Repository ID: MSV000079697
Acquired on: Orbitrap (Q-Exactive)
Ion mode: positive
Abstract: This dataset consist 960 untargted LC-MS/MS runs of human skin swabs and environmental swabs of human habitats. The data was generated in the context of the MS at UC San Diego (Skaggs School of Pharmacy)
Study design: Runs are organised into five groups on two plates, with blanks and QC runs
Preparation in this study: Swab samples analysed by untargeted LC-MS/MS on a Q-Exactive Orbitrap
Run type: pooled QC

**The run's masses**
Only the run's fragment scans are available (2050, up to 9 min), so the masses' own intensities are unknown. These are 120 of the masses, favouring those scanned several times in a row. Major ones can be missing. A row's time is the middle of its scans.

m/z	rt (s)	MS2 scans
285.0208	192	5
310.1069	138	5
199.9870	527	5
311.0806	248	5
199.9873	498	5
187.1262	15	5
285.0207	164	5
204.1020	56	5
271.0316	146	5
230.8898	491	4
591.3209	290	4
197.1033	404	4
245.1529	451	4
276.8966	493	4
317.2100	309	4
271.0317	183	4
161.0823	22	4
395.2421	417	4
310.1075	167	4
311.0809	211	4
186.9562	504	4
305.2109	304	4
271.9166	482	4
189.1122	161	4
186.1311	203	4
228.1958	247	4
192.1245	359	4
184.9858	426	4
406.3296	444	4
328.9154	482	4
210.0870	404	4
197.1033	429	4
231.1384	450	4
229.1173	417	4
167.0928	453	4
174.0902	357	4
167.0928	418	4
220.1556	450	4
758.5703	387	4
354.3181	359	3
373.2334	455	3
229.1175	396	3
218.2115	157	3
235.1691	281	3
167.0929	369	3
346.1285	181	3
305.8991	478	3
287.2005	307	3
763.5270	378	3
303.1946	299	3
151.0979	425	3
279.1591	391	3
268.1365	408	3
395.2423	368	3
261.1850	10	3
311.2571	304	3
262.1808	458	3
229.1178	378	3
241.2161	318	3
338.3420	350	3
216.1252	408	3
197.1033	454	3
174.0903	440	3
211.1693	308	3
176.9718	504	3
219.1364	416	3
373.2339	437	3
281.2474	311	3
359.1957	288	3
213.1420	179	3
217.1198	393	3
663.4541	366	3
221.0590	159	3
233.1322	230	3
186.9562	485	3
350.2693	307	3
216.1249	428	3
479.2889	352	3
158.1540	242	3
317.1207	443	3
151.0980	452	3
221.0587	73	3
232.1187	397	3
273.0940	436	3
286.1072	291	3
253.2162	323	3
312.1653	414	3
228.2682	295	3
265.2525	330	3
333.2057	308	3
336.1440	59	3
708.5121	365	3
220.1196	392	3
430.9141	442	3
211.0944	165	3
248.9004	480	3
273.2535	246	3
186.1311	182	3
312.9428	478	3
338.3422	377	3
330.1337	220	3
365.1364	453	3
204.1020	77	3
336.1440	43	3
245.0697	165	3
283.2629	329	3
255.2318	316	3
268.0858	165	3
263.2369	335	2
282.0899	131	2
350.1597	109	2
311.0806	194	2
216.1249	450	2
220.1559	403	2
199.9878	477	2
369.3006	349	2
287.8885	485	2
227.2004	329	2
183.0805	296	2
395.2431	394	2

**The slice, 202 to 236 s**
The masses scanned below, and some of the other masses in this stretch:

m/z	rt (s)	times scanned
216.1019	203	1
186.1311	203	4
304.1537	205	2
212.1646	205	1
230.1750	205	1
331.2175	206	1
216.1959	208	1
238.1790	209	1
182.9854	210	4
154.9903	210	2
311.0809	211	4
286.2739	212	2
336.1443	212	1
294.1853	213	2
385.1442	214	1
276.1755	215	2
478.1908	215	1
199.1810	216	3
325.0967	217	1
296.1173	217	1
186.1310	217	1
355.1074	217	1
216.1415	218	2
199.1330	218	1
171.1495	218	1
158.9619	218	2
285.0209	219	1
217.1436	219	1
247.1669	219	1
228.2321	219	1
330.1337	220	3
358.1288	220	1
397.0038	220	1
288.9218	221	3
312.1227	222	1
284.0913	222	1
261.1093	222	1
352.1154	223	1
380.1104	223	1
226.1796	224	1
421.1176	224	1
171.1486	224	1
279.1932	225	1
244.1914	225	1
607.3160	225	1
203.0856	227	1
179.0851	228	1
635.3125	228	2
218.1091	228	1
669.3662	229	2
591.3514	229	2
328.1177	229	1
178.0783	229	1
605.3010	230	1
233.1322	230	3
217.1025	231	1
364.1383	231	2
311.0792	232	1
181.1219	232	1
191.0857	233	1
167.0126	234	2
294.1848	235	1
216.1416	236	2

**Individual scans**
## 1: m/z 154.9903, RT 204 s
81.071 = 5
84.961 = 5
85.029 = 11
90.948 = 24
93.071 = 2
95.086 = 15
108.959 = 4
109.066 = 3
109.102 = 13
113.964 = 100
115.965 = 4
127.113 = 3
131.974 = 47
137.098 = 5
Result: Probably not a sample metabolite as such: iron adduct ion, FeC4H7N2O+. Estimated probability 0.92.

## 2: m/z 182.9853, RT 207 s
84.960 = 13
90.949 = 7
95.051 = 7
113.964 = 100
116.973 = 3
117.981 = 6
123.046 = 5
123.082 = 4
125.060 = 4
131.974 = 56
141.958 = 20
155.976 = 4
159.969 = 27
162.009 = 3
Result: Likely inorganic or metal-containing ion. Estimated probability 0.80.

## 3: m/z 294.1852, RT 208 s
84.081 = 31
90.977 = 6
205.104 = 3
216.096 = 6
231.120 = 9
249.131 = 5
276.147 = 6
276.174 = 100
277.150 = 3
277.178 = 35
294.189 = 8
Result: Likely formula C20H23NO ([M+H]+, ion C20H24NO+). Estimated probability 0.93. Class: Dibenzocycloheptenes. This scan alone may not settle the call.
Annotated peaks: 84.081 = C5H10N+ | 276.174 = C20H22N+ | 294.189 = C20H24NO+ (precursor)

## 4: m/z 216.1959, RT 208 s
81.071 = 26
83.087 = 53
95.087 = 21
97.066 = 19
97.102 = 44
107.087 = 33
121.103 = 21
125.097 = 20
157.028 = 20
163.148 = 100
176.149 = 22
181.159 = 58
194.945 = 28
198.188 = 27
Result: The ion is C12H26NO2+. This scan alone may not settle the call.

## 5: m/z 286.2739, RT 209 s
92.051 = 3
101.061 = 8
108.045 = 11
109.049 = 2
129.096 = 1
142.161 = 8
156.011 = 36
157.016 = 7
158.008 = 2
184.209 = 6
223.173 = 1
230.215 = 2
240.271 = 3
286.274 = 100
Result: Best ion formula, uncertain: C17H36NO2+.

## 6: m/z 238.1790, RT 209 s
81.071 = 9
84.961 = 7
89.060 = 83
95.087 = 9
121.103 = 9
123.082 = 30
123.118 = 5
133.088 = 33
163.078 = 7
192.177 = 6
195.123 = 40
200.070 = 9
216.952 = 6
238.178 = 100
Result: Small ions: 123.118 C9H15+, 89.060 C4H9O2+.

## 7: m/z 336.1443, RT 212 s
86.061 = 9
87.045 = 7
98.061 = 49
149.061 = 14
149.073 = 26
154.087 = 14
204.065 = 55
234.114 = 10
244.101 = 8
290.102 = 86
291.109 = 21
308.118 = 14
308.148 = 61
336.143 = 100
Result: Precursor loses C2H6O to 290.102. Small ions: 154.087 C8H12NO2+, 98.061 C5H8NO+.

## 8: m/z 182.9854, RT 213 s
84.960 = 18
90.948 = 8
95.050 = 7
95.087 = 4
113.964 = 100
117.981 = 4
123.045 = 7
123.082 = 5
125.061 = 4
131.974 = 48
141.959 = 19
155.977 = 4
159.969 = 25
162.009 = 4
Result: Likely inorganic or metal-containing ion. Estimated probability 0.80.

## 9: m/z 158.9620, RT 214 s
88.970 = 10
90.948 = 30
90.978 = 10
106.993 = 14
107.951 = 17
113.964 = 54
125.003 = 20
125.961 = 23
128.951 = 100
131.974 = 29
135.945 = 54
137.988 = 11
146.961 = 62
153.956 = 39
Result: Likely salt cluster ion. Estimated probability 0.80.

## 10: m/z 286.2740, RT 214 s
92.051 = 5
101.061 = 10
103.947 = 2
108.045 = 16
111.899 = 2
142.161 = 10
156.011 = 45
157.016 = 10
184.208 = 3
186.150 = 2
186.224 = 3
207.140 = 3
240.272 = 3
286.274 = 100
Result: Best ion formula, uncertain: C17H36NO2+.

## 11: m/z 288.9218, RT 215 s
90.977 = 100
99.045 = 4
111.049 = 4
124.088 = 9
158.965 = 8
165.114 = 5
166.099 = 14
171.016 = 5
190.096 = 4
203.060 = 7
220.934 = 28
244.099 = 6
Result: Likely inorganic or metal-containing ion. Estimated probability 0.80.

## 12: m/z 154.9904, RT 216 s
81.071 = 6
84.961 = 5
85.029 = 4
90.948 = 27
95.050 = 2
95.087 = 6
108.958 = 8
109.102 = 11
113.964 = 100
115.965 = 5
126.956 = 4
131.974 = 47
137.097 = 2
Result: Probably not a sample metabolite as such: iron adduct ion, FeC4H7N2O+. Estimated probability 0.92.

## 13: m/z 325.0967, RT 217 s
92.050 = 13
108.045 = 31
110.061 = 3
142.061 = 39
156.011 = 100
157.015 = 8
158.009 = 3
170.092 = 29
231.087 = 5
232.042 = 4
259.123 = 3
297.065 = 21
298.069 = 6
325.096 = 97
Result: Likely formula C13H16N4O4S ([M+H]+, ion C13H17N4O4S+). Estimated probability 1.00.
Chance of each structure for C13H16N4O4S [M+H]+: 0.09 CCOc1nc(NS(=O)(=O)c2ccc(N)cc2)cc(OC)n1 (in silico) | 0.05 CCOc1cc(NS(=O)(=O)c2ccc(N)cc2)nc(OC)n1 (in silico) | 0.03 CCOc1cc(OC)nc(NS(=O)(=O)c2ccc(N)cc2)n1 (in silico) | 0.83 other
Annotated peaks: 92.050 = C6H6N+ | 108.045 = C6H6NO+ | 142.061 = C5H8N3O2+ | 156.011 = C6H6NO2S+ | 170.092 = C7H12N3O2+ | 325.096 = C13H17N4O4S+ (precursor)

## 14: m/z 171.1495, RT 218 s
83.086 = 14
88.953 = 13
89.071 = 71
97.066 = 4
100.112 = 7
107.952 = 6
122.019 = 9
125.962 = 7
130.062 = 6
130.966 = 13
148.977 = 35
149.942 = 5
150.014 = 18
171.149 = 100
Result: Likely formula C9H18N2O ([M+H]+, ion C9H19N2O+).

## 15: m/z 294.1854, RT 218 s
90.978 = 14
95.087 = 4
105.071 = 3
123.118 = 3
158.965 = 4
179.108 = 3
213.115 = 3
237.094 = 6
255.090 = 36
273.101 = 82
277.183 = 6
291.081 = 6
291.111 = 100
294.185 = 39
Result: The ion is C20H24NO+. This scan alone may not settle the call. Some main peaks are unassigned, so the spectrum may be mixed.

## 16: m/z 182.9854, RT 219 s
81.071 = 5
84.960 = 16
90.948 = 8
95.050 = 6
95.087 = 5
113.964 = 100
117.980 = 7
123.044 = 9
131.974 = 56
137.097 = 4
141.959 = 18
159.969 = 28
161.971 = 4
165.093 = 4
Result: Likely inorganic or metal-containing ion. Estimated probability 0.80.

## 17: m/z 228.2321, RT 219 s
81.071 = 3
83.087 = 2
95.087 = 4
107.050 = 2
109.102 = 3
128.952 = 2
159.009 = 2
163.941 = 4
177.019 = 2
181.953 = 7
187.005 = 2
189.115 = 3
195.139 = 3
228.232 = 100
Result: The ion is C14H30NO+. This scan alone may not settle the call.

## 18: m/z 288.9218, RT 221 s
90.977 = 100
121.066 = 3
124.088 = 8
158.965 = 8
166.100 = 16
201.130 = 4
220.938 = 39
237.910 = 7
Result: Likely inorganic or metal-containing ion. Estimated probability 0.80.

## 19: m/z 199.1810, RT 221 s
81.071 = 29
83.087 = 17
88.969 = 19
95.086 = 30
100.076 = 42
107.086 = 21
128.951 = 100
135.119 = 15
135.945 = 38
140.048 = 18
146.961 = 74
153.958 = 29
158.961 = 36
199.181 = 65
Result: Best ion formula, uncertain: C11H23N2O+. This spectrum alone may not be enough to confirm it. Some main peaks are unassigned, so the spectrum may be mixed.

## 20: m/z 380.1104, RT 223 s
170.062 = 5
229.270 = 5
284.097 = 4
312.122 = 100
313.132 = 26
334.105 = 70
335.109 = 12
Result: The ion is C19H19NNaO6+. This ion alone may not settle the call. Estimated probability 0.92.
Annotated peaks: 313.132 = C18H19NO4+• | 334.105 = C18H17NNaO4+

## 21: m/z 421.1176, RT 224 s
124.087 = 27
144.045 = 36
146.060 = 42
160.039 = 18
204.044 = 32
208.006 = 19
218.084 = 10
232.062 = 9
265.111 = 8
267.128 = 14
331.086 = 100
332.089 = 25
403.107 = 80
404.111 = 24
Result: Ion C16H15F2N8O4+; neutral C16H14F2N8O4, RDBE 13; structure open.
Annotated peaks: 124.087 = C6H10N3+ | 144.045 = C9H6NO+ | 146.060 = C9H8NO+ | 160.039 = C9H6NO2+ | 265.111 = C12H14FN4O2+ | 403.107 = C16H13F2N8O3+

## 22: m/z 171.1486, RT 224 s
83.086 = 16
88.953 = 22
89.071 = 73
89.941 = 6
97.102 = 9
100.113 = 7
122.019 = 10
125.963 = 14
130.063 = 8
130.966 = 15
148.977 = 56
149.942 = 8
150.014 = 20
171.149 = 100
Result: The ion is C9H19N2O+. This scan alone may not settle the call.

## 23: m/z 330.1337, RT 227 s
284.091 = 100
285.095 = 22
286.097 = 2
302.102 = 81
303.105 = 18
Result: The ion is C18H20NO5+.

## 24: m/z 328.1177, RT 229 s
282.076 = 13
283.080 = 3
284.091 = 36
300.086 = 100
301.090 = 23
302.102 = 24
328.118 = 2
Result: Precursor loses C2H4 to 300.086, C2H6O to 282.076.

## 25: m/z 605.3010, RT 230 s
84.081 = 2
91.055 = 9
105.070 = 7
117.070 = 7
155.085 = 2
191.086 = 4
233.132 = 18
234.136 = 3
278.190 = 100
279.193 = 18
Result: Small ions: 117.070 C9H9+, 105.070 C8H9+, 91.055 C7H7+.

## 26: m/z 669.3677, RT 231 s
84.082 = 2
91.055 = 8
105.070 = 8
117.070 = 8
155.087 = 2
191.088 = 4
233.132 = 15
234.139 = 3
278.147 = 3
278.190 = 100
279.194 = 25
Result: The ion is C42H50N2NaO4+.

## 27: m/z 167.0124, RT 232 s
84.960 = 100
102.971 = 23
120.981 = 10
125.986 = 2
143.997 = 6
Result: Probably not a sample metabolite as such: calcium adduct ion, CaC5H7N2O2+. Estimated probability 0.89.

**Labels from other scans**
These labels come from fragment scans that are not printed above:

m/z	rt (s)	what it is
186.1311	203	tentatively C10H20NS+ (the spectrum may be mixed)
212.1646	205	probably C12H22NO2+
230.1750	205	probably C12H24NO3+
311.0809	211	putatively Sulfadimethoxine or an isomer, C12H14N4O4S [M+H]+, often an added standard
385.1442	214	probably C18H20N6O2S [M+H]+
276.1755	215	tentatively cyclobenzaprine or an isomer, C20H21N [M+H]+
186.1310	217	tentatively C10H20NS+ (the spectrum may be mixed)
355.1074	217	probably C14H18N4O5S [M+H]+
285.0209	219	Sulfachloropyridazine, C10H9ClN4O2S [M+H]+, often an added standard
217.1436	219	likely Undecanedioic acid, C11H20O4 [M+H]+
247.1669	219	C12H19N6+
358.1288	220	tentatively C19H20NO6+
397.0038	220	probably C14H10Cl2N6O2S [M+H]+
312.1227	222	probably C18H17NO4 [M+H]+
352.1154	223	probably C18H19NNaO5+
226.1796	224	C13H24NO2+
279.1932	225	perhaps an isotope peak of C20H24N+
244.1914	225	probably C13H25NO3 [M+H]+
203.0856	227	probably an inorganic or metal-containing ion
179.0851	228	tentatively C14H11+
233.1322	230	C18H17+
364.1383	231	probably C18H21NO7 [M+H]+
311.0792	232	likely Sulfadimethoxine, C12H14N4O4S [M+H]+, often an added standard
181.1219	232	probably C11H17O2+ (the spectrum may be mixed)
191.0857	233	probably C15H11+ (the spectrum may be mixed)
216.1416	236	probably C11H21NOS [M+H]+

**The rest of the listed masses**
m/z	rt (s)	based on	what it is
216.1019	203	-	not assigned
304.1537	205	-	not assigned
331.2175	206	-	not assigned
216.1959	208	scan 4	probably C12H26NO2+
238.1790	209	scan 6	not assigned
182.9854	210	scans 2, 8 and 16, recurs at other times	probably an inorganic or metal-containing ion (perhaps background, or a peak's tail)
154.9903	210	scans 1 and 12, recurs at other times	probably an iron adduct ion (perhaps background, or a peak's tail)
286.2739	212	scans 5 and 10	tentatively C17H36NO2+
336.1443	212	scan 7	not assigned
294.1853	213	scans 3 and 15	probably C20H23NO [M+H]+
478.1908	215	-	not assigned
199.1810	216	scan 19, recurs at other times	tentatively C11H23N2O+ (the spectrum may be mixed) (perhaps background, or a peak's tail)
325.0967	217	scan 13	probably C13H16N4O4S [M+H]+
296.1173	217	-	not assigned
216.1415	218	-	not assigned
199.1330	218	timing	probably [M+H-H2O]+ of the molecule that gives 217.1436 (likely Undecanedioic acid)
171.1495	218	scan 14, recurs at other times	probably C9H18N2O [M+H]+ (perhaps background, or a peak's tail)
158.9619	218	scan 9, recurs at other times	probably a salt cluster ion (perhaps background, or a peak's tail)
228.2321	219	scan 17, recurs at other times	probably C14H30NO+ (perhaps background, or a peak's tail)
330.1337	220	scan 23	probably C18H20NO5+
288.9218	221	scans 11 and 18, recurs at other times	probably an inorganic or metal-containing ion (perhaps background, or a peak's tail)
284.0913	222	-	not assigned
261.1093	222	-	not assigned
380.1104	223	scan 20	probably C19H19NNaO6+
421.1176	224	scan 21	C16H15F2N8O4+
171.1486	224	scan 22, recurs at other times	probably C9H19N2O+ (perhaps background, or a peak's tail)
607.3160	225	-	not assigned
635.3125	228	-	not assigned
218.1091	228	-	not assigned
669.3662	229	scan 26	probably C42H50N2NaO4+
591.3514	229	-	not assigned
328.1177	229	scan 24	not assigned
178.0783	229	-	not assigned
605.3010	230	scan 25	not assigned
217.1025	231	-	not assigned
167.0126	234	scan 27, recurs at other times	probably a calcium adduct ion (perhaps background, or a peak's tail)
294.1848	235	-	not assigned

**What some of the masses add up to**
- At 219 s, 2 masses probably come from one molecule, likely Undecanedioic acid (C11H20O4): 217.1436 [M+H]+ and 199.1330 [M+H-H2O]+.